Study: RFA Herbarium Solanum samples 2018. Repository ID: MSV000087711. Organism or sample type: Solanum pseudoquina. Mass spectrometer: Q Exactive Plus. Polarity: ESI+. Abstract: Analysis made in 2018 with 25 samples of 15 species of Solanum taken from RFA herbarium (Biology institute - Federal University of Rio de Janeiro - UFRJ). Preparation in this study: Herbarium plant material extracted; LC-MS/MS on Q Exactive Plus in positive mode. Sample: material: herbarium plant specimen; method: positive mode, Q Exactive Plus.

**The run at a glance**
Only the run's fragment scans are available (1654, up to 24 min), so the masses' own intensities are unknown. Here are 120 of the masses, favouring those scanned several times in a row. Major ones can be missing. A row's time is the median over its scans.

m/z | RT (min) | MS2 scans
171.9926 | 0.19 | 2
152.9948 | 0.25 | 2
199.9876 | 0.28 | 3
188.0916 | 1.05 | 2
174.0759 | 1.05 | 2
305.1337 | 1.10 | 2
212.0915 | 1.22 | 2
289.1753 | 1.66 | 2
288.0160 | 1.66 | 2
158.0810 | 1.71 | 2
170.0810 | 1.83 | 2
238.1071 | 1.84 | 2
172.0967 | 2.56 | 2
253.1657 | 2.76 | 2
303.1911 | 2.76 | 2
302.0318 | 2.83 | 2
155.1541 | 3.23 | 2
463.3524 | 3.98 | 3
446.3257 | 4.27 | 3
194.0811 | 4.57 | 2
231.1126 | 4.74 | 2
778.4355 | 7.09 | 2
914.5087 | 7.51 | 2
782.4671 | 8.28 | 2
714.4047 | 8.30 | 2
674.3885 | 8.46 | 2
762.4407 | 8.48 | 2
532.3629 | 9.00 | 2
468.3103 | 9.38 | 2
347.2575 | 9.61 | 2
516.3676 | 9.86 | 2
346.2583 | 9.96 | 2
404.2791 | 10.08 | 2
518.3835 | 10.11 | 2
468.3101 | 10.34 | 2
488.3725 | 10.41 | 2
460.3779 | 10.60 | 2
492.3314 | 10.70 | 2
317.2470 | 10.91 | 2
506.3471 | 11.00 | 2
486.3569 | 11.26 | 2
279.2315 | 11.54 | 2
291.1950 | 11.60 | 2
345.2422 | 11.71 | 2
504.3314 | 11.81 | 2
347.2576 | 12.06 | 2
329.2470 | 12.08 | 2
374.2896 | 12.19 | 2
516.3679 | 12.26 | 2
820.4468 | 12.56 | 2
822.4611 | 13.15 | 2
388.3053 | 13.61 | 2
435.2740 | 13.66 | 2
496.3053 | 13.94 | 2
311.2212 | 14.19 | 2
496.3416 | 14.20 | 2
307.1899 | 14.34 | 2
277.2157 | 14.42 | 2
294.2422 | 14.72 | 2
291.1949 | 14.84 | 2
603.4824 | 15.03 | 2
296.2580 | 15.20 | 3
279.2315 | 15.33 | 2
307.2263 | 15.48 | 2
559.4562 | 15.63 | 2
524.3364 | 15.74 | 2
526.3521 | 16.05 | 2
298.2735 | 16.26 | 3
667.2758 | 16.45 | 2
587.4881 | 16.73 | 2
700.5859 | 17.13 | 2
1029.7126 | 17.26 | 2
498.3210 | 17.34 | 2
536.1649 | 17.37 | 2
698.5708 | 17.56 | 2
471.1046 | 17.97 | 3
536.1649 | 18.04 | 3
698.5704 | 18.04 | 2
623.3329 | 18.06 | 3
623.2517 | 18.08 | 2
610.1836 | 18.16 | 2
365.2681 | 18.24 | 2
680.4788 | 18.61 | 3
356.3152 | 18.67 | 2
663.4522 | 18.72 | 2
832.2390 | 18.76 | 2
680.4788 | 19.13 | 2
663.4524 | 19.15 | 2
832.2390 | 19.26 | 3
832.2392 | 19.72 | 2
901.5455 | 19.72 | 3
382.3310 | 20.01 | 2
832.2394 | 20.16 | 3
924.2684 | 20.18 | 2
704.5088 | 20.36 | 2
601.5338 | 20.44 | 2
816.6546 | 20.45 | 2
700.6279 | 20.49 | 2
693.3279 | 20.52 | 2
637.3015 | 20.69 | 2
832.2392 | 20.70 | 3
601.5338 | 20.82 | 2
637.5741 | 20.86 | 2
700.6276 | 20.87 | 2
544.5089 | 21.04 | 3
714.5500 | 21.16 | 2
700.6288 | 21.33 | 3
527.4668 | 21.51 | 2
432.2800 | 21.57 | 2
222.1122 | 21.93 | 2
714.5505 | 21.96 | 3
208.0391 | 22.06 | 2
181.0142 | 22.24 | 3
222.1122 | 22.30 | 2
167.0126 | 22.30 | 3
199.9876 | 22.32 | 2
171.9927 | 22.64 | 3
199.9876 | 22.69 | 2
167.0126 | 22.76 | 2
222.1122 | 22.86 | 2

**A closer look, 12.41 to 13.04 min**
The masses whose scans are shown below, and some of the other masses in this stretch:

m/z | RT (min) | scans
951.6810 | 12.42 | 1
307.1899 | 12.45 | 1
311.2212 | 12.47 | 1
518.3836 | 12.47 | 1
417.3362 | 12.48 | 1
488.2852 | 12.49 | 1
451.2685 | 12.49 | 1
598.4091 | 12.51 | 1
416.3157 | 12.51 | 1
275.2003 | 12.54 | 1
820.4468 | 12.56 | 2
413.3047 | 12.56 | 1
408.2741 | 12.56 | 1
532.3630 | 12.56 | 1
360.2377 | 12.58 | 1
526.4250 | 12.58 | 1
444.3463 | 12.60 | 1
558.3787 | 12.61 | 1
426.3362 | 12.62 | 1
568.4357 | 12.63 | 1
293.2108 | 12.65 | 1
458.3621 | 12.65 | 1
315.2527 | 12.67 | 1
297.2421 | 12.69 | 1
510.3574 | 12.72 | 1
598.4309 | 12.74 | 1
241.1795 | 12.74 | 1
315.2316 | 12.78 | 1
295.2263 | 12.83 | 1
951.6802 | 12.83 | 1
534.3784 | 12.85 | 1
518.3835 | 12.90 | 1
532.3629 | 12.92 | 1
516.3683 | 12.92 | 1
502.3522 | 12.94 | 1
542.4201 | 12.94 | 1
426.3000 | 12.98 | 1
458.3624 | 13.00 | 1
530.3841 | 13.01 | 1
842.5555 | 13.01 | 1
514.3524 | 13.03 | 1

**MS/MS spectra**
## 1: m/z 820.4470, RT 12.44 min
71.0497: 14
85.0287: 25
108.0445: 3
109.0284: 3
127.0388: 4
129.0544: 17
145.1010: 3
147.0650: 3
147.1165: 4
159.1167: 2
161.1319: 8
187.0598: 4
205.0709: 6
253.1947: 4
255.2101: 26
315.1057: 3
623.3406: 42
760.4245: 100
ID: Tentative composition C43H66NO14+. Estimated probability 0.51.
Peaks:
  71.0497: C4H7O+
  85.0287: C4H5O2+
  127.0388: C6H7O3+
  129.0544: C6H9O3+
  161.1319: C12H17+
  187.0598: C8H11O5+
  205.0709: C8H13O6+
  255.2101: C19H27+
  623.3406: C33H51O11+
  760.4245: C41H62NO12+

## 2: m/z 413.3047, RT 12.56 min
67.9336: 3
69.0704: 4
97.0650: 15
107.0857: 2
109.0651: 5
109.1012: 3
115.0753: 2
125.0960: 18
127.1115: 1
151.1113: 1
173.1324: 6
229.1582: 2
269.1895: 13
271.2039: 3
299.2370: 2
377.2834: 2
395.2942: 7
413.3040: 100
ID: Composition C27H41O3+; not identified further. Estimated probability 1.00. Likely class: Steroids and steroid derivatives.
Peaks:
  69.0704: C5H9+
  97.0650: C6H9O+
  107.0857: C8H11+
  109.0651: C7H9O+
  109.1012: C8H13+
  115.0753: C6H11O2+
  125.0960: C8H13O+
  127.1115: C8H15O+
  151.1113: C10H15O+
  173.1324: C13H17+
  229.1582: C16H21O+
  269.1895: C19H25O+
  299.2370: C21H31O+
  377.2834: C27H37O+
  395.2942: C27H39O2+
  413.3040: precursor

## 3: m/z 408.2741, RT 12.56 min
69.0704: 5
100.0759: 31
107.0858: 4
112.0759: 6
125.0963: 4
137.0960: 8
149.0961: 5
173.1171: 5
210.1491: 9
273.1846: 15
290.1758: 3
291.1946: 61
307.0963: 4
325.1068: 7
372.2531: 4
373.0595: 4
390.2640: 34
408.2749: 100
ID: Composition C23H38NO5+; not identified further. Estimated probability 0.96.
Peaks:
  69.0704: C5H9+
  100.0759: C5H10NO+
  107.0858: C8H11+
  112.0759: C6H10NO+
  125.0963: C8H13O+
  137.0960: C9H13O+
  149.0961: C10H13O+
  173.1171: C9H17O3+
  210.1491: C12H20NO2+
  273.1846: C18H25O2+
  291.1946: C18H27O3+
  372.2531: C23H34NO3+
  390.2640: C23H36NO4+
  408.2749: precursor

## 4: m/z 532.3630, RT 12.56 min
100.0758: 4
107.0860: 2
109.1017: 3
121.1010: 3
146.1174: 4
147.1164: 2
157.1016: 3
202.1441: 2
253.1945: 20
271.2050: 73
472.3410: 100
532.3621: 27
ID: Ion C31H50NO6+, likely [M+H]+ of C31H49NO6; structure open. Estimated probability 0.85.
Peaks:
  100.0758: C5H10NO+
  146.1174: C7H16NO2+
  253.1945: C19H25+
  271.2050: C19H27O+
  472.3410: C29H46NO4+
  532.3621: precursor

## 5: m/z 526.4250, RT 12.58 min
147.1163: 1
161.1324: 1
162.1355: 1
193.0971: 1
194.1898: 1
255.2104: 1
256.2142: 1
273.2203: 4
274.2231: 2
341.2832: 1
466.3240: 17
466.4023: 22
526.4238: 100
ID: Tentative composition C34H56NO3+.

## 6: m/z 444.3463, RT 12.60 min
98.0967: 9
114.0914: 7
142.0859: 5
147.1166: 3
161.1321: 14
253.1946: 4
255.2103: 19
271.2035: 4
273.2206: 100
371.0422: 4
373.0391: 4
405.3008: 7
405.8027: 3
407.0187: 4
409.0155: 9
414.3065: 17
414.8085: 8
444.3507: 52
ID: Formula candidates: C28H46NO3+ 0.76. Top candidate: [M+H]+ of C28H45NO3. Under C28H46NO3+: fragment formulas: 273.2206 C19H29O+, 255.2103 C19H27+, 161.1321 C12H17+, 142.0859 C7H12NO2+, 114.0914 C6H12NO+, 98.0967 C6H12N+.

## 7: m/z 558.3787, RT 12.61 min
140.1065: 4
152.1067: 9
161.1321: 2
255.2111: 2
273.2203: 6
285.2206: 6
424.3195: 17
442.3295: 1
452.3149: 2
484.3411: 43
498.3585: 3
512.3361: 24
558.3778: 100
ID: Tentative composition C33H52NO6+. Estimated probability 0.78.
Peaks:
  140.1065: C8H14NO+
  152.1067: C9H14NO+
  255.2111: C19H27+
  273.2203: C19H29O+
  285.2206: C20H29O+
  424.3195: C28H42NO2+
  452.3149: C29H42NO3+
  484.3411: C30H46NO4+
  498.3585: C31H48NO4+
  512.3361: C31H46NO5+
  558.3778: precursor

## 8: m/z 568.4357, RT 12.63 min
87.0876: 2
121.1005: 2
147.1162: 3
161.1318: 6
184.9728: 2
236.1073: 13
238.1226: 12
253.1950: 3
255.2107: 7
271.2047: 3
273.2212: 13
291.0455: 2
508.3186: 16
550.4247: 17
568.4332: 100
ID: Tentative composition C36H58NO4+. Estimated probability 0.71.
Peaks:
  121.1005: C9H13+
  147.1162: C11H15+
  161.1318: C12H17+
  236.1073: C16H14NO+
  238.1226: C16H16NO+
  253.1950: C19H25+
  255.2107: C19H27+
  271.2047: C19H27O+
  273.2212: C19H29O+
  550.4247: C36H56NO3+
  568.4332: precursor

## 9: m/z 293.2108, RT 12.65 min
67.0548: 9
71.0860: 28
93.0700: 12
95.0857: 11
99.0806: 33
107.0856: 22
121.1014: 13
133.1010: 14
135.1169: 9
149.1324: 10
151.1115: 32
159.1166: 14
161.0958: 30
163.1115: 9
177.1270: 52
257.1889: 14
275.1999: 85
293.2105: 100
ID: Composition C18H29O3+; not identified further. Estimated probability 1.00.
Peaks:
  67.0548: C5H7+
  71.0860: C5H11+
  93.0700: C7H9+
  95.0857: C7H11+
  99.0806: C6H11O+
  107.0856: C8H11+
  121.1014: C9H13+
  133.1010: C10H13+
  135.1169: C10H15+
  149.1324: C11H17+
  151.1115: C10H15O+
  159.1166: C12H15+
  161.0958: C11H13O+
  163.1115: C11H15O+
  177.1270: C12H17O+
  257.1889: C18H25O+
  275.1999: C18H27O2+
  293.2105: precursor

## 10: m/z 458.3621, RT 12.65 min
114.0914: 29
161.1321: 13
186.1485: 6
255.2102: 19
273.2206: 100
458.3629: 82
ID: [M+H]+ of C29H47NO3; best candidate, uncertain: CC(=O)N1CC(C)CCC12OC1CC3C4CCC5CC(O)CCC5(C)C4CCC3(C)C1C2C. Estimated probability 0.53.
Chance of each structure for C29H47NO3 [M+H]+:
  CC(=O)N1CC(C)CCC12OC1CC3C4CCC5CC(O)CCC5(C)C4CCC3(C)C1C2C (53%)
  CC(=O)NCC(C)CCC1=C(C)C2C(CC3C4CCC5CC(O)CCC5(C)C4CCC32C)O1 (7%)
  CC(=O)OC1CCC2(C)C(CCC3C2CCC2(C)C3CC3OC4(CCC(C)CN4)C(C)C32)C1 (6%)
  something else (34%)
Peaks:
  114.0914: C6H12NO+
  161.1321: C12H17+
  186.1485: C10H20NO2+
  255.2102: C19H27+
  273.2206: C19H29O+
  458.3629: precursor

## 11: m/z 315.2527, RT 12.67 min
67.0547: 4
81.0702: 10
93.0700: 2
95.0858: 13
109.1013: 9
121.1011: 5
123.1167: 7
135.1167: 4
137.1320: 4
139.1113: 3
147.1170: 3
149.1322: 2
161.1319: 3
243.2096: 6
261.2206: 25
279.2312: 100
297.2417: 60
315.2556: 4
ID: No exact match. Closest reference: FA 18:2;O3 ([M+H-H2O]+ 311.2217), shifted by +4.0313 (+H4). That gives C18H35O4+. The formula is firmer than the structure.
Peaks:
  67.0547: C5H7+
  81.0702: C6H9+
  93.0700: C7H9+
  95.0858: C7H11+
  109.1013: C8H13+
  121.1011: C9H13+
  123.1167: C9H15+
  135.1167: C10H15+
  137.1320: C10H17+
  139.1113: C9H15O+
  147.1170: C11H15+
  149.1322: C11H17+
  161.1319: C12H17+
  243.2096: C18H27+
  261.2206: C18H29O+
  279.2312: C18H31O2+
  297.2417: C18H33O3+
  315.2556: precursor

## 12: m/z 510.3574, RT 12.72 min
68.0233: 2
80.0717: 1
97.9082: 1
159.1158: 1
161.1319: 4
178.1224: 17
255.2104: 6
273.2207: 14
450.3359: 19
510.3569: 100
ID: Composition C32H48NO4+; not identified further. Estimated probability 0.98.
Peaks:
  161.1319: C12H17+
  178.1224: C11H16NO+
  255.2104: C19H27+
  273.2207: C19H29O+
  450.3359: C30H44NO2+
  510.3569: precursor

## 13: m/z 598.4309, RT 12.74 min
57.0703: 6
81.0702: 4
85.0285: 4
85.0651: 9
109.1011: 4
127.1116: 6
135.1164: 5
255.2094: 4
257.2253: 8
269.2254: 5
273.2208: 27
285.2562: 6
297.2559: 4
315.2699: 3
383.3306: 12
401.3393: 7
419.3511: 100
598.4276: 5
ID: Tentative composition C33H60NO8+. Estimated probability 0.60.
Peaks:
  57.0703: C4H9+
  85.0651: C5H9O+
  127.1116: C8H15O+
  135.1164: C10H15+
  255.2094: C19H27+
  257.2253: C19H29+
  269.2254: C20H29+
  273.2208: C19H29O+
  419.3511: C27H47O3+
  598.4276: precursor

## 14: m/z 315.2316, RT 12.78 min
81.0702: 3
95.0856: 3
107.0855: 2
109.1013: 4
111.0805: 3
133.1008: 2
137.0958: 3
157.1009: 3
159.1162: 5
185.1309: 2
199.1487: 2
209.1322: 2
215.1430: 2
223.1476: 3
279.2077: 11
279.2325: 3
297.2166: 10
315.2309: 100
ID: Ion C21H31O2+, likely [M+H]+ of C21H30O2; structure open. Estimated probability 0.75.
Chance of each structure for C21H30O2 [M+H]+:
  7-Dehydropregnenolone, CC(=O)C1CCC2C3=CC=C4CC(O)CCC4(C)C3CCC12C (28%)
  something else (72%)
Peaks:
  81.0702: C6H9+
  95.0856: C7H11+
  107.0855: C8H11+
  109.1013: C8H13+
  111.0805: C7H11O+
  133.1008: C10H13+
  137.0958: C9H13O+
  157.1009: C12H13+
  159.1162: C12H15+
  199.1487: C15H19+
  215.1430: C15H19O+
  315.2309: precursor

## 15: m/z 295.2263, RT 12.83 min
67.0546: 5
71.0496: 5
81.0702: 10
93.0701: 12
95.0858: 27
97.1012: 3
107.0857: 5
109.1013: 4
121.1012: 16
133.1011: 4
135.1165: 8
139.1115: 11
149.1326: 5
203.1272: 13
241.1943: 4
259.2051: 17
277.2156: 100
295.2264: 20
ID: Composition C18H31O3+; not identified further. Estimated probability 1.00.
Peaks:
  67.0546: C5H7+
  71.0496: C4H7O+
  81.0702: C6H9+
  93.0701: C7H9+
  95.0858: C7H11+
  107.0857: C8H11+
  109.1013: C8H13+
  121.1012: C9H13+
  133.1011: C10H13+
  135.1165: C10H15+
  139.1115: C9H15O+
  149.1326: C11H17+
  259.2051: C18H27O+
  277.2156: C18H29O2+
  295.2264: precursor

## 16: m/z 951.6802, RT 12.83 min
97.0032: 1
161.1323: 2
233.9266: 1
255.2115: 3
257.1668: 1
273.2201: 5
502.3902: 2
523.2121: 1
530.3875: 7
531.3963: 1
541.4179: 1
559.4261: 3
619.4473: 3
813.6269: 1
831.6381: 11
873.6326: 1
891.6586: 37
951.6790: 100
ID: Losses from the precursor: C2H4O2 to 891.6586. Fragments with one fitting formula: 161.1323 C12H17+.

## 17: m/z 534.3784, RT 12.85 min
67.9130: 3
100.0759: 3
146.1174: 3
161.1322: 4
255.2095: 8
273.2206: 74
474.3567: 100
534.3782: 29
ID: Tentative composition C31H52NO6+. Estimated probability 0.60.
Peaks:
  161.1322: C12H17+
  255.2095: C19H27+
  273.2206: C19H29O+
  474.3567: C29H48NO4+
  534.3782: precursor

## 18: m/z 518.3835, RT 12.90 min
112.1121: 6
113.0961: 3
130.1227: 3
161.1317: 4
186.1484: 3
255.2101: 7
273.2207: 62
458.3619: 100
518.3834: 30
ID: Composition C31H52NO5+; not identified further. Estimated probability 1.00.
Peaks:
  112.1121: C7H14N+
  161.1317: C12H17+
  255.2101: C19H27+
  273.2207: C19H29O+
  458.3619: C29H48NO3+
  518.3834: precursor

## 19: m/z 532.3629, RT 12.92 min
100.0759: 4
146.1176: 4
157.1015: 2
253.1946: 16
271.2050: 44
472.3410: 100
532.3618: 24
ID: Composition C31H50NO6+; not identified further. Estimated probability 0.93. Likely class: Steroids and steroid derivatives.
Peaks:
  146.1176: C7H16NO2+
  253.1946: C19H25+
  271.2050: C19H27O+
  472.3410: C29H46NO4+
  532.3618: precursor

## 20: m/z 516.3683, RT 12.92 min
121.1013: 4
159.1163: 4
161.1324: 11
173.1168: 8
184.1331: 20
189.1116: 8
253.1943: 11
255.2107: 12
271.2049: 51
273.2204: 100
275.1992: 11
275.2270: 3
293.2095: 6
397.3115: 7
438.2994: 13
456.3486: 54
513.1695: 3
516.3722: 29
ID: Tentative composition C31H50NO5+. Estimated probability 0.57.
Peaks:
  161.1324: C12H17+
  173.1168: C9H17O3+
  184.1331: C10H18NO2+
  189.1116: C9H17O4+
  253.1943: C19H25+
  255.2107: C19H27+
  271.2049: C19H27O+
  273.2204: C19H29O+
  438.2994: C28H40NO3+
  516.3722: precursor

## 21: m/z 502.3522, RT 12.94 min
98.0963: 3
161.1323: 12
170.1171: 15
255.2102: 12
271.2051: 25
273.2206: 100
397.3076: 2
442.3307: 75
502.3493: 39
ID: Ion C30H48NO5+, likely [M+H]+ of C30H47NO5; structure open. Estimated probability 0.84.
Peaks:
  161.1323: C12H17+
  170.1171: C9H16NO2+
  255.2102: C19H27+
  271.2051: C19H27O+
  273.2206: C19H29O+
  442.3307: C28H44NO3+
  502.3493: precursor

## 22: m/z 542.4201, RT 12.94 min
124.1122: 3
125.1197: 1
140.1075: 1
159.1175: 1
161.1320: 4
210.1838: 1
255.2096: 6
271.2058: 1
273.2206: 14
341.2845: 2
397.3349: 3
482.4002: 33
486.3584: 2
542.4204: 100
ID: Tentative composition C34H56NO4+.

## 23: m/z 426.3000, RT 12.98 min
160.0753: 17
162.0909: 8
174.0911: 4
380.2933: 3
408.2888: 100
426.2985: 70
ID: Ion C27H40NO3+, likely [M+H]+ of C27H39NO3; structure open. Estimated probability 0.77. Likely class: Steroids and steroid derivatives.
Chance of each structure for C27H39NO3 [M+H]+:
  CC1CCC2C(C)C3CCC4C(CC5C4C(O)CC4=CC(=O)CCC45C)C3C(=O)N2C1 (46%)
  something else (54%)
Peaks:
  160.0753: C10H10NO+
  162.0909: C10H12NO+
  408.2888: C27H38NO2+
  426.2985: precursor

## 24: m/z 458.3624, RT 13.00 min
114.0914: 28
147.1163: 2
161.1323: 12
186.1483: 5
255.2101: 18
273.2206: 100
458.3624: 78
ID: [M+H]+ of C29H47NO3; best candidate, uncertain: CC(=O)N1CC(C)CCC12OC1CC3C4CCC5CC(O)CCC5(C)C4CCC3(C)C1C2C. Estimated probability 0.53. Likely class: Steroids and steroid derivatives.
Chance of each structure for C29H47NO3 [M+H]+:
  CC(=O)N1CC(C)CCC12OC1CC3C4CCC5CC(O)CCC5(C)C4CCC3(C)C1C2C (53%)
  CC(=O)NCC(C)CCC1=C(C)C2C(CC3C4CCC5CC(O)CCC5(C)C4CCC32C)O1 (7%)
  CC(=O)OC1CCC2(C)C(CCC3C2CCC2(C)C3CC3OC4(CCC(C)CN4)C(C)C32)C1 (6%)
  something else (34%)
Peaks:
  114.0914: C6H12NO+
  161.1323: C12H17+
  186.1483: C10H20NO2+
  255.2101: C19H27+
  273.2206: C19H29O+
  458.3624: precursor

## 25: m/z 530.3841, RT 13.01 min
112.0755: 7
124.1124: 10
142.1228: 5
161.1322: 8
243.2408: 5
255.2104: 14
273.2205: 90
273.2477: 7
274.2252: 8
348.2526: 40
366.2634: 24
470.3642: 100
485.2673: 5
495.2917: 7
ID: Losses from the precursor: C2H4O2 to 470.3642. Fragments with one fitting formula: 161.1322 C12H17+, 124.1124 C8H14N+, 112.0755 C6H10NO+.

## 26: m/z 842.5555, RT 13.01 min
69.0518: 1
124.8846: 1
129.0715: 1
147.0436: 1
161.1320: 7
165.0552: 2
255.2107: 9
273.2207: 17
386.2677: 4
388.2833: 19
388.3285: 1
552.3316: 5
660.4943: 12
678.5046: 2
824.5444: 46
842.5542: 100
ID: Losses from the precursor: H2O to 824.5444. Fragments with one fitting formula: 161.1320 C12H17+.

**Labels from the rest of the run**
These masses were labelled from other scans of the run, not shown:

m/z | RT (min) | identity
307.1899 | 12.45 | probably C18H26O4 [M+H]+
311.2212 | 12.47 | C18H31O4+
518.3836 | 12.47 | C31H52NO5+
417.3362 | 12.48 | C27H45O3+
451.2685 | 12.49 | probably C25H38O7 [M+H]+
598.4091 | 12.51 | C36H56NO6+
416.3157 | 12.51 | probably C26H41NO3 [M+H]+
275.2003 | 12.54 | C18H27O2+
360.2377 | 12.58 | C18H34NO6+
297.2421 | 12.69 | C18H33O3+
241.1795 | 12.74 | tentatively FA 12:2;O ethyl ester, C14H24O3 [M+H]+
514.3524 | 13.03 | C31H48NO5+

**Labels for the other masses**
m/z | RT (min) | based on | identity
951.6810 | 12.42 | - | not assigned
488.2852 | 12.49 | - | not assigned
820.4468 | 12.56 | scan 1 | tentatively C43H66NO14+
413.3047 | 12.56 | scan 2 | C27H41O3+
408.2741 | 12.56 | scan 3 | C23H38NO5+
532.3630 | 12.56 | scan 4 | probably C31H49NO6 [M+H]+
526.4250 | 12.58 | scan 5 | tentatively C34H56NO3+
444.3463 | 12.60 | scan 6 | not assigned
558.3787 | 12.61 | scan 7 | tentatively C33H52NO6+
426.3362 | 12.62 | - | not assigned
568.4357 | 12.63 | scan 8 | tentatively C36H58NO4+
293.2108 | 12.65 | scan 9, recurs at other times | C18H29O3+ (perhaps background, or a peak's tail)
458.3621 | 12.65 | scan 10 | tentatively CC(=O)N1CC(C)CCC12OC1CC3C4CCC5CC(O)CCC5(C)C4CCC3(C)C1C2C, C29H47NO3 [M+H]+
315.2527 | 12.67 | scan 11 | C18H35O4+
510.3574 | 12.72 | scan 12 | C32H48NO4+
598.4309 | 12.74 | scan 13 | tentatively C33H60NO8+
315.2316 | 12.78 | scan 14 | probably C21H30O2 [M+H]+
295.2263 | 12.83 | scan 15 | C18H31O3+
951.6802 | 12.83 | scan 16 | not assigned
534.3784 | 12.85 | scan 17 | tentatively C31H52NO6+
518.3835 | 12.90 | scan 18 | C31H52NO5+
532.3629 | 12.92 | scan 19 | C31H50NO6+
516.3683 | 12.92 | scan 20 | tentatively C31H50NO5+
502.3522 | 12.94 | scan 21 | probably C30H47NO5 [M+H]+
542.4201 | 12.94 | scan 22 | tentatively C34H56NO4+
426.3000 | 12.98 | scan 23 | probably C27H39NO3 [M+H]+
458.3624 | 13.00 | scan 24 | tentatively CC(=O)N1CC(C)CCC12OC1CC3C4CCC5CC(O)CCC5(C)C4CCC3(C)C1C2C, C29H47NO3 [M+H]+
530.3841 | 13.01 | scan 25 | not assigned
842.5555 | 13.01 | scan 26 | not assigned